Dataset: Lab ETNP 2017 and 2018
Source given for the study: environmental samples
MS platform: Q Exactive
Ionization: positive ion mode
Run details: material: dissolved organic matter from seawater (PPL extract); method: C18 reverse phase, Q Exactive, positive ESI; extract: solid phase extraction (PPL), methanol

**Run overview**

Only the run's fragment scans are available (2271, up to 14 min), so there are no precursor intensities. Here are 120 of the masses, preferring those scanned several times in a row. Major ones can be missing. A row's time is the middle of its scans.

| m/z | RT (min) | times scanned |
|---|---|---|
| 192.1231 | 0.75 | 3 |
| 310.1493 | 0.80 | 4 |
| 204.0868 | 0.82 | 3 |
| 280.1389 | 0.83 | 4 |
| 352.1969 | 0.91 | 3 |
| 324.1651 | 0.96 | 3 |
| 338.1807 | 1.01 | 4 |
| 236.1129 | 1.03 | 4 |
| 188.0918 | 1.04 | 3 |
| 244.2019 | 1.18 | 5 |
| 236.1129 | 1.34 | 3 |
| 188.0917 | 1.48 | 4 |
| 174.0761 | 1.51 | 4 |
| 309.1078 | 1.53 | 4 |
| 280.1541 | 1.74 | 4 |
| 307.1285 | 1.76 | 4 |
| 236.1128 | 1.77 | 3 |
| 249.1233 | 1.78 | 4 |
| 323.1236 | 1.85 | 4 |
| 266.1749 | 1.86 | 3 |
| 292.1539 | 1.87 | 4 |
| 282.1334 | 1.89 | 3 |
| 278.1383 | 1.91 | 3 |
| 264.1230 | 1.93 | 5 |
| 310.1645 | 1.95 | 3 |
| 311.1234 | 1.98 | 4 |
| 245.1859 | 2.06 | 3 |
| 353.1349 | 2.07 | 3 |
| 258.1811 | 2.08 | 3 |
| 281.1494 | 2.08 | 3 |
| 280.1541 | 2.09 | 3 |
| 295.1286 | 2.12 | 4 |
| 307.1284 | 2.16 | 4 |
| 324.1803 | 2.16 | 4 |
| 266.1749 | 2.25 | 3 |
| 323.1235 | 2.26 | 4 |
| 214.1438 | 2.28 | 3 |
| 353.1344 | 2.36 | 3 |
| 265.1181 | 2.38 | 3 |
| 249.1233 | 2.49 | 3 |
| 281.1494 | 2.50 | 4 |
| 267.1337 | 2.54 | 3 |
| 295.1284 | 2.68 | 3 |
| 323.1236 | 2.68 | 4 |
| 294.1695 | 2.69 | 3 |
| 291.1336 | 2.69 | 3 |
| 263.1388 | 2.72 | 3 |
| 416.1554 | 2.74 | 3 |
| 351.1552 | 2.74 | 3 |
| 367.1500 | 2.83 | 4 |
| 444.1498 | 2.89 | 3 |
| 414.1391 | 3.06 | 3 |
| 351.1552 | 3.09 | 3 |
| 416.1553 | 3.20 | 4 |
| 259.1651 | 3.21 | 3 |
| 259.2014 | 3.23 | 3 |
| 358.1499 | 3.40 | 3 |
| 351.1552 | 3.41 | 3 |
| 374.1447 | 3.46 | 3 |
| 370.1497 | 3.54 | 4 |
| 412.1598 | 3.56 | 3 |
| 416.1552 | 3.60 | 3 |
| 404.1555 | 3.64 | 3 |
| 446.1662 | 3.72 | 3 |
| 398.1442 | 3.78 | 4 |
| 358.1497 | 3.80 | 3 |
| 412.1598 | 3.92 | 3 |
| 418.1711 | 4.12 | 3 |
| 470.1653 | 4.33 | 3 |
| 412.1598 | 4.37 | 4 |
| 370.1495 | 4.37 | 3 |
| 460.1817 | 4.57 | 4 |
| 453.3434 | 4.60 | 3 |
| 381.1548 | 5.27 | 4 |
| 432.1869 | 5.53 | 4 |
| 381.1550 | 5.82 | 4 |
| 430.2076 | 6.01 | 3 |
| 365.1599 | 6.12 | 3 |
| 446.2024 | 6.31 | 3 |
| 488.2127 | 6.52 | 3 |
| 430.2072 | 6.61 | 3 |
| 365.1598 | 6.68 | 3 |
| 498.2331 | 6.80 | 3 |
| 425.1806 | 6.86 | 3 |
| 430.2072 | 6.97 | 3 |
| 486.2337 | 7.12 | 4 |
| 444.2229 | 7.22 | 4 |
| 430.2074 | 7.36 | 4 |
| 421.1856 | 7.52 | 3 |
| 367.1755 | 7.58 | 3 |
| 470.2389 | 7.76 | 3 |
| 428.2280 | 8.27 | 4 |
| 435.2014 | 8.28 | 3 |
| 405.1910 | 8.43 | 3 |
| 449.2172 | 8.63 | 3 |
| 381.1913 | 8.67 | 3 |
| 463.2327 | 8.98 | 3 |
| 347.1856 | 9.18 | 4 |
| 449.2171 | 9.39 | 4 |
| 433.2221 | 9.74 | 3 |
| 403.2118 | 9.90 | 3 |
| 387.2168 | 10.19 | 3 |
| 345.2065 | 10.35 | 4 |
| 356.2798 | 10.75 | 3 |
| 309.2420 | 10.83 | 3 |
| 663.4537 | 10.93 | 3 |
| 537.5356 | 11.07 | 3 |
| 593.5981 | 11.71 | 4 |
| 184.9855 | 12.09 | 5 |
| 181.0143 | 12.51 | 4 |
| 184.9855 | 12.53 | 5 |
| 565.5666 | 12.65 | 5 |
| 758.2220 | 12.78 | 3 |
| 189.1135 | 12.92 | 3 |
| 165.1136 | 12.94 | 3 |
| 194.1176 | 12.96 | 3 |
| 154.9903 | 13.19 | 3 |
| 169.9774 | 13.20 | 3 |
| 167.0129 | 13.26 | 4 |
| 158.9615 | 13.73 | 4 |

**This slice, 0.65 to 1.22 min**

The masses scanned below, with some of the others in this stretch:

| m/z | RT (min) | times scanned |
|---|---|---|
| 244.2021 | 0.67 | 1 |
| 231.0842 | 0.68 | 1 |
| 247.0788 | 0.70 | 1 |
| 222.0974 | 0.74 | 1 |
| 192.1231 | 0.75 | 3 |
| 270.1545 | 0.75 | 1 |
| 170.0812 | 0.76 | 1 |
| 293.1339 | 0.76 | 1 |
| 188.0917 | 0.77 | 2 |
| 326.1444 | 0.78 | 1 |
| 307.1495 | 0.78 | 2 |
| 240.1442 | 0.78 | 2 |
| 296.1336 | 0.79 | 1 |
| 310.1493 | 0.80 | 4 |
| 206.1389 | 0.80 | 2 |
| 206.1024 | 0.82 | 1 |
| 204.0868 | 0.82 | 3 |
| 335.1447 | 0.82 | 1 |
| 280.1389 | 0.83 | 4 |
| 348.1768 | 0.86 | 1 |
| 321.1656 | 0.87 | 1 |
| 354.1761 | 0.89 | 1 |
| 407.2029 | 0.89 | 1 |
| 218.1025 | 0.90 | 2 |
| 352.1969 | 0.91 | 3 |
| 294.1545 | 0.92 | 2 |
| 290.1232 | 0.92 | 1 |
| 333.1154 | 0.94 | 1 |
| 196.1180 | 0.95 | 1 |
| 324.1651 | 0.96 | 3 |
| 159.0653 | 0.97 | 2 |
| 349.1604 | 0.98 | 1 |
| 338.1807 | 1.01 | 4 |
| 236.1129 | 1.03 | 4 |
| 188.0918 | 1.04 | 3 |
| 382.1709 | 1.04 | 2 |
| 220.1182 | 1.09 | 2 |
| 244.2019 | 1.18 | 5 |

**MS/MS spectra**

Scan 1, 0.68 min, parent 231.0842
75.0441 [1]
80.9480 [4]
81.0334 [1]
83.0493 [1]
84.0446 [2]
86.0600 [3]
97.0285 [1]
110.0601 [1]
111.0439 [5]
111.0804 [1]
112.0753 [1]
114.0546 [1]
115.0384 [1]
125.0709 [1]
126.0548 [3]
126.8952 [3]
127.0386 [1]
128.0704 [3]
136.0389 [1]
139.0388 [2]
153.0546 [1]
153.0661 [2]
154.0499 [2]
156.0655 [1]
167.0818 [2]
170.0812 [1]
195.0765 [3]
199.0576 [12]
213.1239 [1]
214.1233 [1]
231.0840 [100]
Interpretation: Ion formula probably C8H16NaO6+. A better scan would help confirm this.

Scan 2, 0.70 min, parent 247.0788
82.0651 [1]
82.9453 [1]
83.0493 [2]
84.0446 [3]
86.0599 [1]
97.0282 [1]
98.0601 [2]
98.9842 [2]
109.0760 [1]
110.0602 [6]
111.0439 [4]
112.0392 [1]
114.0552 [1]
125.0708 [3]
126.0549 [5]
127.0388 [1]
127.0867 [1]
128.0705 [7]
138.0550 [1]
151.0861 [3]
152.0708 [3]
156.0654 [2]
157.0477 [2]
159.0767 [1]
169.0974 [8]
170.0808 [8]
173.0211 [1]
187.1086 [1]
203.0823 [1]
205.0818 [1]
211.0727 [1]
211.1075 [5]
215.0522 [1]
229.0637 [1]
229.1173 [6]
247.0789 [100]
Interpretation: Neutral losses: CH4O to 215.0522. By mass alone: 156.0654 C7H10NO3+, 152.0708 C8H10NO2+, 138.0550 C7H8NO2+, 128.0705 C6H10NO2+, 127.0867 C6H11N2O+, 126.0549 C6H8NO2+, 114.0552 C5H8NO2+, 112.0392 C5H6NO2+, 110.0602 C6H8NO+, 109.0760 C6H9N2+, 98.0601 C5H8NO+, 86.0599 C4H8NO+, 84.0446 C4H6NO+, 83.0493 C5H7O+, 82.0651 C5H8N+. Often a marker: 84.0446 (glutamate or glutamine fragment); isomers are possible.

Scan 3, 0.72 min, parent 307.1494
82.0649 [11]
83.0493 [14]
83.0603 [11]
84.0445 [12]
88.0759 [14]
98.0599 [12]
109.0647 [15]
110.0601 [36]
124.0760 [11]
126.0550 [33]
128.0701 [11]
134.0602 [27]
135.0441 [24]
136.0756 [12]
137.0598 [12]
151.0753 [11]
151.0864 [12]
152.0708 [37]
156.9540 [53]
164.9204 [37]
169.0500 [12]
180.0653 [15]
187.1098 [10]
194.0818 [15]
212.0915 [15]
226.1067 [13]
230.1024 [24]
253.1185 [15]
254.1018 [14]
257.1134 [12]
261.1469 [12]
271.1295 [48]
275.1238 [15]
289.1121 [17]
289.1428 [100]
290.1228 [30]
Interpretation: Neutral losses: NH3 to 290.1228, CH4O to 275.1238, 3 H2O to 253.1185. By mass alone: 152.0708 C8H10NO2+, 126.0550 C6H8NO2+, 124.0760 C7H10NO+, 110.0601 C6H8NO+, 109.0647 C7H9O+, 98.0599 C5H8NO+, 88.0759 C4H10NO+, 84.0445 C4H6NO+, 83.0603 C4H7N2+, 83.0493 C5H7O+, 82.0649 C5H8N+.

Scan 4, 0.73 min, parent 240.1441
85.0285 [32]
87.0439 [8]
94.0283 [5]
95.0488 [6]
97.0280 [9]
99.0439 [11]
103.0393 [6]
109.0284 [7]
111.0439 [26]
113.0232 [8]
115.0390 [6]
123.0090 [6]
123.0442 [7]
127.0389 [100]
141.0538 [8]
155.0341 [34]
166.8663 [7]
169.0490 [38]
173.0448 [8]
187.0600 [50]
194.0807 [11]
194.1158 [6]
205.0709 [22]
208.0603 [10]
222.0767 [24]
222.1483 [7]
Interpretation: Unknown.

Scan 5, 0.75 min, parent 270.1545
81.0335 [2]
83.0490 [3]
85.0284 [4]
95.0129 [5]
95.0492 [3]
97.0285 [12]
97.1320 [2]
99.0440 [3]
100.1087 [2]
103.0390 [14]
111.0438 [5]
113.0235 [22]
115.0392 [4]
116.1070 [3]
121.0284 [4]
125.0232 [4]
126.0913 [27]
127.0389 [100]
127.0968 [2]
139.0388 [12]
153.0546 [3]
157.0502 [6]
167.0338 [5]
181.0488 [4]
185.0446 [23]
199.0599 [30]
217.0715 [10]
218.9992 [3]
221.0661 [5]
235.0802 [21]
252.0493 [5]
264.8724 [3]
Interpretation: Unassigned.

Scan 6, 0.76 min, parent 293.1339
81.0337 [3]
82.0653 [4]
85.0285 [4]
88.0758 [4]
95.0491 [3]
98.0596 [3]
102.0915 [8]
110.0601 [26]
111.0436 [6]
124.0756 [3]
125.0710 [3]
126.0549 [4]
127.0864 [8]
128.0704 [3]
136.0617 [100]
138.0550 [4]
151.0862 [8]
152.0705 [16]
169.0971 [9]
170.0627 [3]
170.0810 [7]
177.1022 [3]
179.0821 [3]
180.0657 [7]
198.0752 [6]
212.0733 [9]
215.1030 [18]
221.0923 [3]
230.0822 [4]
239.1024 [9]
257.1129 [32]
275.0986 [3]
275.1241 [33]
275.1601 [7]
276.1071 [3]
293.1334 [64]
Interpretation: Ion formula probably C11H21N2O7+.
Peak assignments:
- 293.1334 C11H21N2O7+ precursor
- 275.1241 C11H19N2O6+ (H2O lost)
- 257.1129 C11H17N2O5+ (2 H2O lost)
- 239.1024 C11H15N2O4+ (3 H2O lost)
- 215.1030 C9H15N2O4+ (C2H6O3 lost)
- 198.0752 C9H12NO4+
- 180.0657 C9H10NO3+
- 170.0810 C8H12NO3+
- 169.0971 C8H13N2O2+
- 152.0705 C8H10NO2+
- 151.0862 C8H11N2O+
- 138.0550 C7H8NO2+
- 127.0864 C6H11N2O+
- 126.0549 C6H8NO2+
- 111.0436 C6H7O2+
- 110.0601 C6H8NO+
- 102.0915 C5H12NO+
- 88.0758 C4H10NO+
- 85.0285 C4H5O2+
- 82.0653 C5H8N+
Ranked candidates for C11H20N2O7 [M+H]+:
- CC(=O)NC1C(O)OC(C)C(NC(=O)C(O)CO)C1O 9%
- agropine, NC(=O)CCC1NCC(C(O)C(O)C(O)CO)OC1=O 3%
- none of these 88%

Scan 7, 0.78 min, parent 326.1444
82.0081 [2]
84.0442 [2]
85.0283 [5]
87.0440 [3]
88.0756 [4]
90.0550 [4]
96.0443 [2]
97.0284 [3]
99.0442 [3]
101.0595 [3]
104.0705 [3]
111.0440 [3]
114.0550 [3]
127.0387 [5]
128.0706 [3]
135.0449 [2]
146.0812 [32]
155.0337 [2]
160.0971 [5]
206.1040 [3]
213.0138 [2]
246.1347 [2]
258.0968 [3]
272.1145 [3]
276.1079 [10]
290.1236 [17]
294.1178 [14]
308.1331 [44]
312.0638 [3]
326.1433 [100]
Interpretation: C12H24NO9+; most likely C12H23NO9 as [M+H]+. No structure assigned.
Peak assignments:
- 326.1433 C12H24NO9+ precursor
- 308.1331 C12H22NO8+ (H2O lost)
- 294.1178 C11H20NO8+ (CH4O lost)
- 290.1236 C12H20NO7+ (2 H2O lost)
- 276.1079 C11H18NO7+
- 258.0968 C11H16NO6+
- 246.1347 C11H20NO5+ (CH4O4 lost)
- 160.0971 C7H14NO3+
- 155.0337 C7H7O4+
- 146.0812 C6H12NO3+
- 135.0449 C8H7O2+
- 128.0706 C6H10NO2+
- 127.0387 C6H7O3+
- 114.0550 C5H8NO2+
- 111.0440 C6H7O2+
- 104.0705 C4H10NO2+
- 101.0595 C5H9O2+
- 99.0442 C5H7O2+
- 97.0284 C5H5O2+
- 96.0443 C5H6NO+
- 90.0550 C3H8NO2+
- 88.0756 C4H10NO+
- 87.0440 C4H7O2+
- 85.0283 C4H5O2+
- 84.0442 C4H6NO+

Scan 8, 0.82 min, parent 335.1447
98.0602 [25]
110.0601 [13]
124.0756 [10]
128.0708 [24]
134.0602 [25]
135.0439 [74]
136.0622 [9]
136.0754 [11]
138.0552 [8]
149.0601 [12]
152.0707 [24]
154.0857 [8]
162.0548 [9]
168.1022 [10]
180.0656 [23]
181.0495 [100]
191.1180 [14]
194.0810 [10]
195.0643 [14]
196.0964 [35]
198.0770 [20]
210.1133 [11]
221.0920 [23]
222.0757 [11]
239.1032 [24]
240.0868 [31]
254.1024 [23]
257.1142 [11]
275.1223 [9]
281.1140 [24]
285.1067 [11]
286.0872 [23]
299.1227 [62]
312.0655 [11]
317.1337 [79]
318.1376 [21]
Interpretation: C13H23N2O8+; most likely C13H22N2O8 as [M+H]+. No structure assigned.
Peak assignments:
- 317.1337 C13H21N2O7+ (H2O lost)
- 299.1227 C13H19N2O6+ (2 H2O lost)
- 285.1067 C12H17N2O6+
- 281.1140 C13H17N2O5+ (3 H2O lost)
- 257.1142 C11H17N2O5+ (C2H6O3 lost)
- 254.1024 C12H16NO5+
- 240.0868 C11H14NO5+
- 239.1032 C11H15N2O4+
- 222.0757 C11H12NO4+
- 221.0920 C11H13N2O3+
- 210.1133 C11H16NO3+
- 198.0770 C9H12NO4+
- 196.0964 C10H14NO3+
- 195.0643 C10H11O4+
- 194.0810 C10H12NO3+
- 191.1180 C11H15N2O+
- 181.0495 C9H9O4+
- 180.0656 C9H10NO3+
- 168.1022 C9H14NO2+
- 162.0548 C9H8NO2+
- 154.0857 C8H12NO2+
- 152.0707 C8H10NO2+
- 149.0601 C9H9O2+
- 138.0552 C7H8NO2+
- 136.0754 C8H10NO+
- 135.0439 C8H7O2+
- 134.0602 C8H8NO+
- 128.0708 C6H10NO2+
- 124.0756 C7H10NO+
- 110.0601 C6H8NO+
- 98.0602 C5H8NO+
Ranked candidates for C13H22N2O8 [M+H]+:
- 5,7-Di-N-acetyl-legionaminic acid, CC(=O)NC(C(C)O)C1OC(O)(C(=O)O)CC(O)C1NC(C)=O 14%
- 5,7-diacetamido-4,6,8-trihydroxy-2-oxononanoic acid, CC(=O)NC(C(C)O)C(O)C(NC(C)=O)C(O)CC(=O)C(=O)O 8%
- none of these 78%

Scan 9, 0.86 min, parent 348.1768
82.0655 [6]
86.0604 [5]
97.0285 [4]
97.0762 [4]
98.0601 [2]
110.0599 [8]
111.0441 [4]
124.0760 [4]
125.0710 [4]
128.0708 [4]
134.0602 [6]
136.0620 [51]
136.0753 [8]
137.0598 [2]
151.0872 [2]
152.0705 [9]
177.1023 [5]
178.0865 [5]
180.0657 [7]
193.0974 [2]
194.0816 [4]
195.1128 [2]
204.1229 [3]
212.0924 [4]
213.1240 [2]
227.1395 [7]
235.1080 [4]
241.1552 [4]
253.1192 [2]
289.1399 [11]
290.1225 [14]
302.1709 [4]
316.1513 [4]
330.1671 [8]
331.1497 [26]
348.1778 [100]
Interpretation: Ion formula C14H26N3O7+; adduct and structure open. Another ion of the same compound would help confirm this.
Peak assignments:
- 348.1778 C14H26N3O7+ precursor
- 331.1497 C14H23N2O7+ (NH3 lost)
- 330.1671 C14H24N3O6+ (H2O lost)
- 316.1513 C13H22N3O6+ (CH4O lost)
- 302.1709 C13H24N3O5+ (CH2O2 lost)
- 290.1225 C12H20NO7+ (C2H6N2 lost)
- 289.1399 C12H21N2O6+ (C2H5NO lost)
- 253.1192 C12H17N2O4+
- 241.1552 C12H21N2O3+
- 235.1080 C12H15N2O3+
- 227.1395 C11H19N2O3+
- 213.1240 C10H17N2O3+
- 212.0924 C10H14NO4+
- 204.1229 C9H18NO4+
- 195.1128 C10H15N2O2+
- 180.0657 C9H10NO3+
- 178.0865 C10H12NO2+
- 177.1023 C10H13N2O+
- 152.0705 C8H10NO2+
- 151.0872 C8H11N2O+
- 137.0598 C8H9O2+
- 136.0753 C8H10NO+
- 134.0602 C8H8NO+
- 128.0708 C6H10NO2+
- 125.0710 C6H9N2O+
- 124.0760 C7H10NO+
- 111.0441 C6H7O2+
- 110.0599 C6H8NO+
- 98.0601 C5H8NO+
- 97.0762 C5H9N2+
- 97.0285 C5H5O2+
- 86.0604 C4H8NO+
- 82.0655 C5H8N+

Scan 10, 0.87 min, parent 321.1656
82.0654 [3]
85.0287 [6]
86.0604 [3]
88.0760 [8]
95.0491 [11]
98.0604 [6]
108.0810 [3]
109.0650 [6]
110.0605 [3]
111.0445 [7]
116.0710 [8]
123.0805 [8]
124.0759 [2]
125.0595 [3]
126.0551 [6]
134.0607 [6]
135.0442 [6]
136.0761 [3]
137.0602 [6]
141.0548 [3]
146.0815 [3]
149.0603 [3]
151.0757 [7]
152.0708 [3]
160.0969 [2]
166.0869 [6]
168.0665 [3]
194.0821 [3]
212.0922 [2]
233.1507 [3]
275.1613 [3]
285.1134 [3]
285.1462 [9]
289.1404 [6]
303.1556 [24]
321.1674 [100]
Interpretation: Ion formula C13H25N2O7+; adduct and structure open. A better scan would help confirm this.
Peak assignments:
- 321.1674 C13H25N2O7+ precursor
- 303.1556 C13H23N2O6+ (H2O lost)
- 289.1404 C12H21N2O6+ (CH4O lost)
- 275.1613 C12H23N2O5+ (CH2O2 lost)
- 233.1507 C10H21N2O4+ (C3H4O3 lost)
- 212.0922 C10H14NO4+
- 194.0821 C10H12NO3+
- 168.0665 C8H10NO3+
- 166.0869 C9H12NO2+
- 160.0969 C7H14NO3+
- 152.0708 C8H10NO2+
- 151.0757 C9H11O2+
- 149.0603 C9H9O2+
- 146.0815 C6H12NO3+
- 141.0548 C7H9O3+
- 137.0602 C8H9O2+
- 136.0761 C8H10NO+
- 135.0442 C8H7O2+
- 134.0607 C8H8NO+
- 126.0551 C6H8NO2+
- 125.0595 C7H9O2+
- 124.0759 C7H10NO+
- 123.0805 C8H11O+
- 116.0710 C5H10NO2+
- 111.0445 C6H7O2+
- 110.0605 C6H8NO+
- 109.0650 C7H9O+
- 108.0810 C7H10N+
- 98.0604 C5H8NO+
- 95.0491 C6H7O+
- 88.0760 C4H10NO+
- 86.0604 C4H8NO+
- 85.0287 C4H5O2+
- 82.0654 C5H8N+

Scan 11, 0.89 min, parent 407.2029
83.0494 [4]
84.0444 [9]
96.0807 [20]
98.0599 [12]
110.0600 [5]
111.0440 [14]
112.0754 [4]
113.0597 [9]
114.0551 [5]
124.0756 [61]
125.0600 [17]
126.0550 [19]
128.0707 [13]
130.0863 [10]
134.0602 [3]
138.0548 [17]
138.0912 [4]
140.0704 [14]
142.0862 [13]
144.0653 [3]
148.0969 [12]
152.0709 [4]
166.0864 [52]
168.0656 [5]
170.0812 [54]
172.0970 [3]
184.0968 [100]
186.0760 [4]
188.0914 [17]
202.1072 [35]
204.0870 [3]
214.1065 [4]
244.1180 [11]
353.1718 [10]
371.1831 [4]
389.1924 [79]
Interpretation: C17H31N2O9+; most likely C17H30N2O9 as [M+H]+. No structure assigned.
Peak assignments:
- 389.1924 C17H29N2O8+ (H2O lost)
- 371.1831 C17H27N2O7+ (2 H2O lost)
- 353.1718 C17H25N2O6+ (3 H2O lost)
- 244.1180 C11H18NO5+
- 214.1065 C10H16NO4+
- 202.1072 C9H16NO4+
- 188.0914 C8H14NO4+
- 184.0968 C9H14NO3+
- 170.0812 C8H12NO3+
- 168.0656 C8H10NO3+
- 166.0864 C9H12NO2+
- 148.0969 C6H14NO3+
- 142.0862 C7H12NO2+
- 140.0704 C7H10NO2+
- 138.0548 C7H8NO2+
- 130.0863 C6H12NO2+
- 128.0707 C6H10NO2+
- 126.0550 C6H8NO2+
- 125.0600 C7H9O2+
- 124.0756 C7H10NO+
- 114.0551 C5H8NO2+
- 113.0597 C6H9O2+
- 111.0440 C6H7O2+
- 110.0600 C6H8NO+
- 98.0599 C5H8NO+
- 96.0807 C6H10N+
- 84.0444 C4H6NO+

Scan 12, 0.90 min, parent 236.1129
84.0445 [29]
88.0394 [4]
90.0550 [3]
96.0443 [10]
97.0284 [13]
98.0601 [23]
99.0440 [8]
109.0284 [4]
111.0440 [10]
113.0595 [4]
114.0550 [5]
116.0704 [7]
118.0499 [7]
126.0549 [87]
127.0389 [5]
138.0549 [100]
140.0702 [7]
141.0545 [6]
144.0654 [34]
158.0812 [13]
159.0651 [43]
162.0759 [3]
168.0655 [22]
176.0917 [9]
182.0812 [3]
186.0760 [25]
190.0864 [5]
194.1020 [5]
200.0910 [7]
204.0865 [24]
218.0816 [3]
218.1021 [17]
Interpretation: Likely Methyl 2-acetamido-2-deoxy-glucopyranoside, COC1OC(CO)C(O)C(O)C1NC(C)=O or a close isomer (C9H17NO6, [M+H]+).
Peak assignments:
- 218.1021 C9H16NO5+ (H2O lost)
- 204.0865 C8H14NO5+ (CH4O lost)
- 200.0910 C9H14NO4+ (2 H2O lost)
- 194.1020 C7H16NO5+ (C2H2O lost)
- 186.0760 C8H12NO4+
- 176.0917 C7H14NO4+ (C2H4O2 lost)
- 168.0655 C8H10NO3+
- 159.0651 C7H11O4+ (C2H7NO2 lost)
- 158.0812 C7H12NO3+ (C2H6O3 lost)
- 144.0654 C6H10NO3+ (C3H8O3 lost)
- 141.0545 C7H9O3+
- 140.0702 C7H10NO2+
- 138.0549 C7H8NO2+
- 127.0389 C6H7O3+
- 126.0549 C6H8NO2+
- 118.0499 C4H8NO3+
- 116.0704 C5H10NO2+
- 114.0550 C5H8NO2+
- 111.0440 C6H7O2+
- 109.0284 C6H5O2+
- 99.0440 C5H7O2+
- 98.0601 C5H8NO+
- 97.0284 C5H5O2+
- 96.0443 C5H6NO+
- 84.0445 C4H6NO+

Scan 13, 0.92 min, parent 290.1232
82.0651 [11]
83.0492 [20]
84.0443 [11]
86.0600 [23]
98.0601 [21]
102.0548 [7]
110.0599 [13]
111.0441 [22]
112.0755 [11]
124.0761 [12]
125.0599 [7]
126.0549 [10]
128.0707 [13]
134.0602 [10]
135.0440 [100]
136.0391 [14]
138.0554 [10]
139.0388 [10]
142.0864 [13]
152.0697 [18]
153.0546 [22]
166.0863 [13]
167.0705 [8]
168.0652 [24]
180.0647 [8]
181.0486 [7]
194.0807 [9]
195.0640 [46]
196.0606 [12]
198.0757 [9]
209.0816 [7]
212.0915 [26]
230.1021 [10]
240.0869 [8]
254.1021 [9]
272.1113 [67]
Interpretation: C12H20NO7+; most likely C12H19NO7 as [M+H]+. No structure assigned.
Peak assignments:
- 254.1021 C12H16NO5+ (2 H2O lost)
- 240.0869 C11H14NO5+
- 230.1021 C10H16NO5+ (C2H4O2 lost)
- 212.0915 C10H14NO4+ (C2H6O3 lost)
- 209.0816 C11H13O4+
- 198.0757 C9H12NO4+ (C3H8O3 lost)
- 196.0606 C9H10NO4+
- 194.0807 C10H12NO3+
- 181.0486 C9H9O4+
- 180.0647 C9H10NO3+
- 168.0652 C8H10NO3+
- 167.0705 C9H11O3+
- 166.0863 C9H12NO2+
- 153.0546 C8H9O3+
- 152.0697 C8H10NO2+
- 142.0864 C7H12NO2+
- 139.0388 C7H7O3+
- 138.0554 C7H8NO2+
- 136.0391 C7H6NO2+
- 135.0440 C8H7O2+
- 134.0602 C8H8NO+
- 128.0707 C6H10NO2+
- 126.0549 C6H8NO2+
- 125.0599 C7H9O2+
- 124.0761 C7H10NO+
- 112.0755 C6H10NO+
- 111.0441 C6H7O2+
- 110.0599 C6H8NO+
- 102.0548 C4H8NO2+
- 98.0601 C5H8NO+
- 86.0600 C4H8NO+
- 84.0443 C4H6NO+
- 83.0492 C5H7O+
- 82.0651 C5H8N+

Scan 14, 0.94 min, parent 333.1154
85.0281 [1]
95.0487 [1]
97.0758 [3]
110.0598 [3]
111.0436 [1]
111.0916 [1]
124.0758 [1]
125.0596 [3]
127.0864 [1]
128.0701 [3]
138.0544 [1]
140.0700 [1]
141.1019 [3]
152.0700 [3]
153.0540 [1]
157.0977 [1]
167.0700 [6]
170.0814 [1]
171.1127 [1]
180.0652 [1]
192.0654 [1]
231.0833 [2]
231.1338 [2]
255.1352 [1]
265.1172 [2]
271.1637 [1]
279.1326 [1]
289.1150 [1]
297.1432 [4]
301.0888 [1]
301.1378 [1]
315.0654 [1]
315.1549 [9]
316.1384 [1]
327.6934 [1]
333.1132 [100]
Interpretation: Neutral losses: CH4O to 301.0888. By mass alone: 170.0814 C8H12NO3+, 127.0864 C6H11N2O+, 125.0596 C7H9O2+, 124.0758 C7H10NO+, 111.0916 C6H11N2+, 97.0758 C5H9N2+, 85.0281 C4H5O2+.

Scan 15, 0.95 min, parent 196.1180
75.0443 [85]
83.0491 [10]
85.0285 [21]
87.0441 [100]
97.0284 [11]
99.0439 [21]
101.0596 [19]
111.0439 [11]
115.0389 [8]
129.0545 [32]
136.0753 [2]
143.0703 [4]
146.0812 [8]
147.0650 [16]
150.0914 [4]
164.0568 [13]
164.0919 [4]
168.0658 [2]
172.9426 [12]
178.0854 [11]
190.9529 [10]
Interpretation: C7H18NO5+; most likely C7H14O5 as [M+NH4]+. No structure assigned.
Peak assignments:
- 147.0650 C6H11O4+
- 129.0545 C6H9O3+
- 115.0389 C5H7O3+
- 111.0439 C6H7O2+
- 101.0596 C5H9O2+
- 99.0439 C5H7O2+
- 97.0284 C5H5O2+
- 87.0441 C4H7O2+
- 85.0285 C4H5O2+
- 83.0491 C5H7O+
- 75.0443 C3H7O2+
Ranked candidates for C7H14O5 [M+NH4]+:
- 2-(dimethoxymethyl)oxolane-3,4-diol, COC(OC)C1OCC(O)C1O 4%
- 5-(hydroxymethyl)-2,4-dimethoxyoxolan-3-ol, COC1OC(CO)C(OC)C1O 3%
- 2-(hydroxymethyl)-4,5-dimethoxyoxolan-3-ol, COC1OC(CO)C(O)C1OC 3%
- none of these 90%

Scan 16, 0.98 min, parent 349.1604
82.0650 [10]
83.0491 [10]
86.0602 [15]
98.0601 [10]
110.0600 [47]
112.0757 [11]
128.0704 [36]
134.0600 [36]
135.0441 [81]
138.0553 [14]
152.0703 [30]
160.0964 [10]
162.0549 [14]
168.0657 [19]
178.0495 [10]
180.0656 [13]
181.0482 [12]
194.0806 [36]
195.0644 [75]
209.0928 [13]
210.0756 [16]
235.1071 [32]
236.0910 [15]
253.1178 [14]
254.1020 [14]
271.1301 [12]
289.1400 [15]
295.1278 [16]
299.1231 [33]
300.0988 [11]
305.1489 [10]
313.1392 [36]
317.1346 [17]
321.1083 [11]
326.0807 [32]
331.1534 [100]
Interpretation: C14H25N2O8+; most likely C14H24N2O8 as [M+H]+. No structure assigned.
Peak assignments:
- 317.1346 C13H21N2O7+ (CH4O lost)
- 313.1392 C14H21N2O6+ (2 H2O lost)
- 299.1231 C13H19N2O6+
- 295.1278 C14H19N2O5+ (3 H2O lost)
- 289.1400 C12H21N2O6+ (C2H4O2 lost)
- 271.1301 C12H19N2O5+ (C2H6O3 lost)
- 254.1020 C12H16NO5+
- 253.1178 C12H17N2O4+
- 236.0910 C12H14NO4+
- 235.1071 C12H15N2O3+
- 180.0656 C9H10NO3+
- 178.0495 C9H8NO3+
- 168.0657 C8H10NO3+
- 162.0549 C9H8NO2+
- 160.0964 C7H14NO3+
- 152.0703 C8H10NO2+
- 138.0553 C7H8NO2+
- 135.0441 C8H7O2+
- 134.0600 C8H8NO+
- 128.0704 C6H10NO2+
- 112.0757 C6H10NO+
- 110.0600 C6H8NO+
- 98.0601 C5H8NO+
- 86.0602 C4H8NO+
- 83.0491 C5H7O+
- 82.0650 C5H8N+

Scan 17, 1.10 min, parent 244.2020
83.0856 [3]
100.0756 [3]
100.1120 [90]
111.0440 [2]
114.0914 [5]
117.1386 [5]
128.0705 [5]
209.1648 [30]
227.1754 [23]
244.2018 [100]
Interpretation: [M+H]+ of C12H25N3O2; best candidate, uncertain: N'-(6-aminohexyl)hexanediamide, NCCCCCCNC(=O)CCCCC(N)=O.
Peak assignments:
- 244.2018 C12H26N3O2+ precursor
- 227.1754 C12H23N2O2+ (NH3 lost)
- 209.1648 C12H21N2O+ (H2O + NH3 lost)
- 128.0705 C6H10NO2+
- 117.1386 C6H17N2+
- 114.0914 C6H12NO+
- 100.1120 C6H14N+
Ranked candidates for C12H25N3O2 [M+H]+:
- N'-(6-aminohexyl)hexanediamide, NCCCCCCNC(=O)CCCCC(N)=O 52%
- none of these 48%

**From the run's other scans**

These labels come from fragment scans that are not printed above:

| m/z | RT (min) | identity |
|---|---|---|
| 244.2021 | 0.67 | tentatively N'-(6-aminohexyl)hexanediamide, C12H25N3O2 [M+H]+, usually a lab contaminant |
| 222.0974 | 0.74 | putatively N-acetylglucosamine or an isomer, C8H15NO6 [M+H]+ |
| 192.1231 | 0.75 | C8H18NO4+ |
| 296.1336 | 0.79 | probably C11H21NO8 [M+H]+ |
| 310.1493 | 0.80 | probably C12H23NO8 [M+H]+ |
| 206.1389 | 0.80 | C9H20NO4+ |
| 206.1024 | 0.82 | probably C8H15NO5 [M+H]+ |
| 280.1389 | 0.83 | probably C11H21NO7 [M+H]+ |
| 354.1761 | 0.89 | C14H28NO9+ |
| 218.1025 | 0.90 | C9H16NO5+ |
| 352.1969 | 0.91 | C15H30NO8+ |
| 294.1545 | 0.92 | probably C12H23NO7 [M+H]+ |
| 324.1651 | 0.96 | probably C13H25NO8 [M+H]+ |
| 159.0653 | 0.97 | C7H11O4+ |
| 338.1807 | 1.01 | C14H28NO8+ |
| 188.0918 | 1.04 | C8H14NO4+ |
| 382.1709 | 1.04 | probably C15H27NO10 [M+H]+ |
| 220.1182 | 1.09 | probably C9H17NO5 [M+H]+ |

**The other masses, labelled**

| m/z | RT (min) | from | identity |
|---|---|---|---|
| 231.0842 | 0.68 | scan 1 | tentatively C8H16NaO6+ |
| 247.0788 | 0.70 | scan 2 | not assigned |
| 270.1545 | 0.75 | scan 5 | not assigned |
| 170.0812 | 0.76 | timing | probably [M+H-2H2O]+ of the molecule that gives 206.1024 (C8H15NO5) |
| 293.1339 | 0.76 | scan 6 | tentatively C11H21N2O7+ |
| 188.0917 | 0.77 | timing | probably [M+H-H2O]+ of the molecule that gives 206.1024 (C8H15NO5) |
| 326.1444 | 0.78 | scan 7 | probably C12H23NO9 [M+H]+ |
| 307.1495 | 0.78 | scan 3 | not assigned |
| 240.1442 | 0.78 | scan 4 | not assigned |
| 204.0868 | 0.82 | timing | probably [M+H-H2O]+ of the molecule that gives 222.0974 (putatively N-acetylglucosamine or an isomer) |
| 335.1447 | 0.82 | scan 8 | probably C13H22N2O8 [M+H]+ |
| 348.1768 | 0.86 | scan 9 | probably C14H26N3O7+ |
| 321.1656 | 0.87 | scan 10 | probably C13H25N2O7+ |
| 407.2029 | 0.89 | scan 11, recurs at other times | probably C17H30N2O9 [M+H]+ (perhaps background, or a peak's tail) |
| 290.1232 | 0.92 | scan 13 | probably C12H19NO7 [M+H]+ |
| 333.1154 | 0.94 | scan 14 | not assigned |
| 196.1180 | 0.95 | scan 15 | probably C7H14O5 [M+NH4]+ |
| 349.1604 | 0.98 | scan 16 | probably C14H24N2O8 [M+H]+ |
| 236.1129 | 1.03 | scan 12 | likely Methyl 2-acetamido-2-deoxy-glucopyranoside or an isomer, C9H17NO6 [M+H]+ |
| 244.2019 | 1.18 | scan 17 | tentatively N'-(6-aminohexyl)hexanediamide, C12H25N3O2 [M+H]+, usually a lab contaminant |

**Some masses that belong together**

- At 0.74 min, 2 masses probably come from one molecule, putatively N-acetylglucosamine or an isomer (C8H15NO6): 222.0974 [M+H]+ and 204.0868 [M+H-H2O]+.
- At 0.82 min, 3 masses probably come from one molecule, C8H15NO5: 206.1024 [M+H]+, 188.0917 [M+H-H2O]+ and 170.0812 [M+H-2H2O]+.